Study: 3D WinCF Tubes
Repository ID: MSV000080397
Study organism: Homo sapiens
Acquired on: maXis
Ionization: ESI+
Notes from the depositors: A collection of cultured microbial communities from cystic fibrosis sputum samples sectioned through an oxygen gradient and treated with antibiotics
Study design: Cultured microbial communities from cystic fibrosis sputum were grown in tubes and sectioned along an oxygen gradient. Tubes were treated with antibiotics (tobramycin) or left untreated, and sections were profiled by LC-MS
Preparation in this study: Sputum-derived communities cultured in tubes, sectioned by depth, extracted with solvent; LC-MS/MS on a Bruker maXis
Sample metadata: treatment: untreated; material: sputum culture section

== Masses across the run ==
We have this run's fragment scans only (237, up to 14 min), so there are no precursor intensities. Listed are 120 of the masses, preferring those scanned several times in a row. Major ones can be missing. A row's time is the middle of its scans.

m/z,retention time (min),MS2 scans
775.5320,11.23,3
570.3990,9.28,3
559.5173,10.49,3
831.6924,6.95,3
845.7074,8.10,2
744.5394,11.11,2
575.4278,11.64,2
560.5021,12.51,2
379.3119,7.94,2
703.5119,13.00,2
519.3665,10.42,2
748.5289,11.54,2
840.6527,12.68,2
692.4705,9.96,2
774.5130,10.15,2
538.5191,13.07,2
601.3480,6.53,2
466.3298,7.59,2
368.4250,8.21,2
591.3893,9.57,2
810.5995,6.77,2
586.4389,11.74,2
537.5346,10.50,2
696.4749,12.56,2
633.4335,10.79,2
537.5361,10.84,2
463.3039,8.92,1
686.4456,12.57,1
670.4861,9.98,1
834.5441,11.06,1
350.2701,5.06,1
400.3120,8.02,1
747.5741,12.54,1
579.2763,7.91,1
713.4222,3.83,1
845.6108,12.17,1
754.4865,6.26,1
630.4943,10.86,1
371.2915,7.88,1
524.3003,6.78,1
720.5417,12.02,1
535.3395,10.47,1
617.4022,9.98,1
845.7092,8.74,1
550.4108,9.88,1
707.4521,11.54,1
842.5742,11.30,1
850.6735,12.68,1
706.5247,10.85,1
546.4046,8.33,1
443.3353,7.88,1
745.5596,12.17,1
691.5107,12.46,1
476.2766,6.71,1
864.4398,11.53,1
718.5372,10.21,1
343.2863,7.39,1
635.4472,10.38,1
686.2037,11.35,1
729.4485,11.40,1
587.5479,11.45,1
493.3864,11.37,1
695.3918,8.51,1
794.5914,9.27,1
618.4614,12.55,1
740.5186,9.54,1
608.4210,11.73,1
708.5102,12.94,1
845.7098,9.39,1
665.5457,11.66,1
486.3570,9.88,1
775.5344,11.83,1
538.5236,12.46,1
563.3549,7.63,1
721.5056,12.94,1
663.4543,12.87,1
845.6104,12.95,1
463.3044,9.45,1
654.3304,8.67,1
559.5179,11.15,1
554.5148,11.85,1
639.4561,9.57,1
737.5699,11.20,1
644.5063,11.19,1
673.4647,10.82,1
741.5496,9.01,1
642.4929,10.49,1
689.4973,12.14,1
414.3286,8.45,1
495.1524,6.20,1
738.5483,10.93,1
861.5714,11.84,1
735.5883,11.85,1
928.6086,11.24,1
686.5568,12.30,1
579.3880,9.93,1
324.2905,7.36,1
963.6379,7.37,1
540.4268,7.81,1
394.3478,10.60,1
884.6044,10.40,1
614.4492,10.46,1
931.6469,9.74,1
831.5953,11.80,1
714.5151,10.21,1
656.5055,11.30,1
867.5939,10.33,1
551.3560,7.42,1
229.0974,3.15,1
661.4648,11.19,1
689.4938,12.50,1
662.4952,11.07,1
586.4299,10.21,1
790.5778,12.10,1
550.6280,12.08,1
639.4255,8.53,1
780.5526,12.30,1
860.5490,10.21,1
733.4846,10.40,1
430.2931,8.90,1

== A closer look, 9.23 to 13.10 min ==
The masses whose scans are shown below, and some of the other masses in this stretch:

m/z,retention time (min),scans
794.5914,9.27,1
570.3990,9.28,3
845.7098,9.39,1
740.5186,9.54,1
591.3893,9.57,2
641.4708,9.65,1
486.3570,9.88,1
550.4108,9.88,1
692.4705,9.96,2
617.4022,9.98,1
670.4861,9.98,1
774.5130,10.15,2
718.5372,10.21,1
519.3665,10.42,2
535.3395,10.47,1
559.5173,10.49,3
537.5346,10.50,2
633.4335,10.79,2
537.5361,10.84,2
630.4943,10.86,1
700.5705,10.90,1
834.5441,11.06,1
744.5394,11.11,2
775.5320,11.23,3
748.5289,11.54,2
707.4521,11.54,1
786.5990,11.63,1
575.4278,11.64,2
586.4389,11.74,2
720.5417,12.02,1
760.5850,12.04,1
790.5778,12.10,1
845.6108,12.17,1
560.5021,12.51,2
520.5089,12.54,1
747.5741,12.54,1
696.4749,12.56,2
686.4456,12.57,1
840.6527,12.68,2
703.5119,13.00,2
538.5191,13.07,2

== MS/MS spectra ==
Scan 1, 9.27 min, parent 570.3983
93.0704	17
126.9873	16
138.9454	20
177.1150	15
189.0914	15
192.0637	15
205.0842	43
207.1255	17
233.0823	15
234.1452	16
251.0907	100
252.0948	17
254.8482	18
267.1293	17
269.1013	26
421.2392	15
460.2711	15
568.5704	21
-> Low-mass fragments fit 93.0704 C7H9+.

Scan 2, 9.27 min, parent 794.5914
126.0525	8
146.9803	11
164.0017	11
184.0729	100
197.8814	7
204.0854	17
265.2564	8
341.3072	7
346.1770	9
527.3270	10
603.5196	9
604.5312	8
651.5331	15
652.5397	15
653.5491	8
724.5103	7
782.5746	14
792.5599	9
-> A weak lead: PC 34:0;O2, C42H84NO10P, [M+H]+. A better scan would help confirm this. (p = 0.70).
Assigned peaks:
  204.0854 C8H14NO5+
  652.5397 C39H75NO4P+
  653.5491 C36H78O7P+
  724.5103 C37H75NO10P+ loss of C5H10

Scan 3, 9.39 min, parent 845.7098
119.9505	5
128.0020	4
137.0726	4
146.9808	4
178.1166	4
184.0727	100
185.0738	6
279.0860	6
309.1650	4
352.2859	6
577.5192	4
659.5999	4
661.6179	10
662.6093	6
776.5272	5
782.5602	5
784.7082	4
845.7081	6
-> Best ion formula, uncertain: C48H98N2O7P+. (p = 0.64).
Assigned peaks:
  577.5192 C37H69O4+
  662.6093 C42H80NO4+
  845.7081 C48H98N2O7P+ (precursor)

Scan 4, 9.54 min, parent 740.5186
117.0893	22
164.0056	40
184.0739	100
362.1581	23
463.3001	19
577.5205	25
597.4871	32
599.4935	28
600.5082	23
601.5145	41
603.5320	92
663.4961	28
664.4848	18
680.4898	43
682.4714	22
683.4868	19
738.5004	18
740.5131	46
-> Best ion formula, uncertain: C41H75NO8P+. (p = 0.57).
Assigned peaks:
  117.0893 C6H13O2+
  600.5082 C35H71NO4P+
  601.5145 C39H69O4+
  603.5320 C39H71O4+
  663.4961 C36H72O8P+ loss of C5H3N
  664.4848 C35H71NO8P+ loss of C6H4
  740.5131 C41H75NO8P+ (precursor)

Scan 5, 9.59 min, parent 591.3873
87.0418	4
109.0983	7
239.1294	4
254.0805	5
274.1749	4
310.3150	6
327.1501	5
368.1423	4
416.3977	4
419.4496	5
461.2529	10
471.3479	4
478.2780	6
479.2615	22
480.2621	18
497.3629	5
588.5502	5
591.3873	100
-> Best ion formula, uncertain: C34H55O8+. A better scan would help confirm this.

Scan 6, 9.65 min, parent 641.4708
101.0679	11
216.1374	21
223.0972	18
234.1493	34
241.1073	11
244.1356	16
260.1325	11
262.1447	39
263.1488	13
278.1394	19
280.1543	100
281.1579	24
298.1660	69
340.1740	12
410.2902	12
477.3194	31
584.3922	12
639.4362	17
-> Best ion formula, uncertain: C35H65N2O8+. (p = 0.67).
Assigned peaks:
  216.1374 C14H18NO+
  223.0972 C12H15O4+
  234.1493 C14H20NO2+
  241.1073 C12H17O5+
  262.1447 C15H20NO3+
  278.1394 C15H20NO4+
  280.1543 C15H22NO4+
  340.1740 C17H26NO6+
  410.2902 C23H40NO5+
  477.3194 C23H45N2O8+

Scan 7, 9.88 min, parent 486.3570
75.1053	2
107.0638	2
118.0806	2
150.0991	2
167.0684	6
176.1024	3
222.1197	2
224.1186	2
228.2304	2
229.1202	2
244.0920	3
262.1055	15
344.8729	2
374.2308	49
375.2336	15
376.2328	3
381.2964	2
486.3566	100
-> Best ion formula, uncertain: C28H49NNaO4+. Another ion of the same compound would help confirm this. (p = 0.75).
Assigned peaks:
  176.1024 C9H15NNaO+
  228.2304 C14H30NO+
  244.0920 C12H15NNaO3+
  374.2308 C20H33NNaO4+
  486.3566 C28H49NNaO4+ (precursor)

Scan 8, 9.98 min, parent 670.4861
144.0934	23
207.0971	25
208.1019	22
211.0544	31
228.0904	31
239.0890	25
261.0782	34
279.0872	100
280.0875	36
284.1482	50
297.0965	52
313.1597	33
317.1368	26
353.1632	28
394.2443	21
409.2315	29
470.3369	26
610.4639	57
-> Losses from the precursor: C2H4O2 to 610.4639.

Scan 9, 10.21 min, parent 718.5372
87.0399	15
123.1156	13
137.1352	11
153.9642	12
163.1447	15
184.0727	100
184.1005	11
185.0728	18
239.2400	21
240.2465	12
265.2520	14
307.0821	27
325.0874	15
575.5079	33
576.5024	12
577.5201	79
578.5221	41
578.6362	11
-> The ion is C39H77NO8P+. (p = 0.97). Likely class: Glycerophospholipids.
Assigned peaks:
  123.1156 C9H15+
  265.2520 C18H33O+
  577.5201 C37H69O4+
  578.5221 C33H73NO4P+

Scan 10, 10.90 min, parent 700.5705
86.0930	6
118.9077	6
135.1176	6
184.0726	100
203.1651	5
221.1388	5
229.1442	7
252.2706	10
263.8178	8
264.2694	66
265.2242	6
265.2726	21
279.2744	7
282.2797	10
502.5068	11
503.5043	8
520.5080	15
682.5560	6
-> The fragments point to hexosylceramide: HexCer 18:1;O2/16:0, C40H77NO8, [M+H]+.
Assigned peaks:
  135.1176 C10H15+
  203.1651 C11H23O3+
  229.1442 C12H21O4+
  264.2694 C18H34N+
  282.2797 C18H36NO+
  520.5080 C34H66NO2+
  682.5560 C40H76NO7+ loss of H2O

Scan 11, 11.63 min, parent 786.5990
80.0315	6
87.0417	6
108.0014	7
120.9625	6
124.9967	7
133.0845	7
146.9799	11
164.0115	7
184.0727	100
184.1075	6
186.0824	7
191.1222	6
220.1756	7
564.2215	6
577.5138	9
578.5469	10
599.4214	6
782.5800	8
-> The ion is C44H85NO8P+. (p = 0.97). Likely class: Glycerophospholipids.
Assigned peaks:
  184.1075 C6H19NO3P+
  578.5469 C37H72NO3+

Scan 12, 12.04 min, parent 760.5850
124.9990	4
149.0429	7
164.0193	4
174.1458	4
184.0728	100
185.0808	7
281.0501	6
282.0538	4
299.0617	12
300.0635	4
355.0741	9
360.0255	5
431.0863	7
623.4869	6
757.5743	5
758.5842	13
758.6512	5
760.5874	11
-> C42H83NO8P+; most likely C42H82NO8P as [M+H]+. No structure assigned. (p = 1.00). Likely class: Glycerophospholipids.
Assigned peaks:
  149.0429 C5H9O5+
  185.0808 C9H13O4+
  760.5874 C42H83NO8P+ (precursor)

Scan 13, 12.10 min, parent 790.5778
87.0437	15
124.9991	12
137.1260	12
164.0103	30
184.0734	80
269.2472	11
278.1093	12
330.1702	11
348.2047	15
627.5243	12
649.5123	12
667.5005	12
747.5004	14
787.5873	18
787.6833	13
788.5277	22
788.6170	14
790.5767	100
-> Level 3: PC O-38:7 | C46H80NO7P | [M+H]+.
Assigned peaks:
  87.0437 C4H7O2+
  124.9991 C2H6O4P+
  164.0103 C4H7NO4P+
  269.2472 C17H33O2+
  330.1702 C19H24NO4+
  667.5005 C39H72O6P+
  790.5767 C46H81NO7P+ (precursor)

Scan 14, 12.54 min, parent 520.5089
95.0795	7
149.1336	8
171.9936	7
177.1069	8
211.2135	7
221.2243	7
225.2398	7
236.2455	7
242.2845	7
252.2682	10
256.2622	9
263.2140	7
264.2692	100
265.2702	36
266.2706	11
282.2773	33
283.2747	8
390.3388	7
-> Fragments are those of a ceramide. Mass fits Cer 18:1;O2/16:0, C34H67NO3, as [M+H-H2O]+.
Assigned peaks:
  221.2243 C16H29+
  242.2845 C16H36N+
  252.2682 C17H34N+
  256.2622 C16H34NO+
  264.2692 C18H34N+
  282.2773 C18H36NO+

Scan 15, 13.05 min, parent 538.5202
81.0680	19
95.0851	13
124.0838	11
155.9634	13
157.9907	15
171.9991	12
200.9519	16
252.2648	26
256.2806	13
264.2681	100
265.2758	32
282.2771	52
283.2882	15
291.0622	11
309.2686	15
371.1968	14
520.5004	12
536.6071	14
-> Cer 18:1;O2/16:0, C34H67NO3, [M+H]+; ceramide by its class-specific fragments.
Assigned peaks:
  95.0851 C7H11+
  264.2681 C18H34N+
  282.2771 C18H36NO+

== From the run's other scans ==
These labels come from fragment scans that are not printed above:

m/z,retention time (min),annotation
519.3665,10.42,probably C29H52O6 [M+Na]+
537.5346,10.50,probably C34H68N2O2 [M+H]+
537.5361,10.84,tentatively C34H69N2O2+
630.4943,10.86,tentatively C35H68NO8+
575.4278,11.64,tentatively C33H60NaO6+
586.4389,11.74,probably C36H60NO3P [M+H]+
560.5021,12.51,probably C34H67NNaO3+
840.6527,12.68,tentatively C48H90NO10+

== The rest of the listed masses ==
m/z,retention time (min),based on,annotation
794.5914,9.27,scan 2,"tentatively PC 34:0;O2, C42H84NO10P [M+H]+"
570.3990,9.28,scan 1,unknown
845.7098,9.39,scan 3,tentatively C48H98N2O7P+
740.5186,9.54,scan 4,tentatively C41H75NO8P+
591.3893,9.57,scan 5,tentatively C34H55O8+
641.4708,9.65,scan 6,tentatively C35H65N2O8+
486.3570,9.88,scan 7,tentatively C28H49NNaO4+
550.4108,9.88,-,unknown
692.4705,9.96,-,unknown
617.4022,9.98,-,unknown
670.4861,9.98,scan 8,unknown
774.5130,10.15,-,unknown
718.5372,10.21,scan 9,C39H77NO8P+
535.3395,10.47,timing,probably [M+K]+ of the molecule that gives 519.3665 (C29H52O6)
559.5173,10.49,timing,probably [M+Na]+ of the molecule that gives 537.5346 (C34H68N2O2)
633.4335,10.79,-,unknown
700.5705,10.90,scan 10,"HexCer 18:1;O2/16:0, C40H77NO8 [M+H]+"
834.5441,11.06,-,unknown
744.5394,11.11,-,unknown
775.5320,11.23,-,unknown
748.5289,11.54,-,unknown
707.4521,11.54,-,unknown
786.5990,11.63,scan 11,C44H85NO8P+
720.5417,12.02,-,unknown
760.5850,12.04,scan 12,probably C42H82NO8P [M+H]+
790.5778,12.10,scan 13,"PC O-38:7, C46H80NO7P [M+H]+"
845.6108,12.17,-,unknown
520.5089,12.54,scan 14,"Cer 18:1;O2/16:0, C34H67NO3 [M+H-H2O]+"
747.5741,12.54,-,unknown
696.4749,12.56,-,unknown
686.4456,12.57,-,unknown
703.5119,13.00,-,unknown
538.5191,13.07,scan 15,"Cer 18:1;O2/16:0, C34H67NO3 [M+H]+"

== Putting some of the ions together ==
- At 10.42 min, 2 masses probably come from one molecule, C29H52O6: 519.3665 [M+Na]+ and 535.3395 [M+K]+.
- At 10.50 min, 2 masses probably come from one molecule, C34H68N2O2: 537.5346 [M+H]+ and 559.5173 [M+Na]+.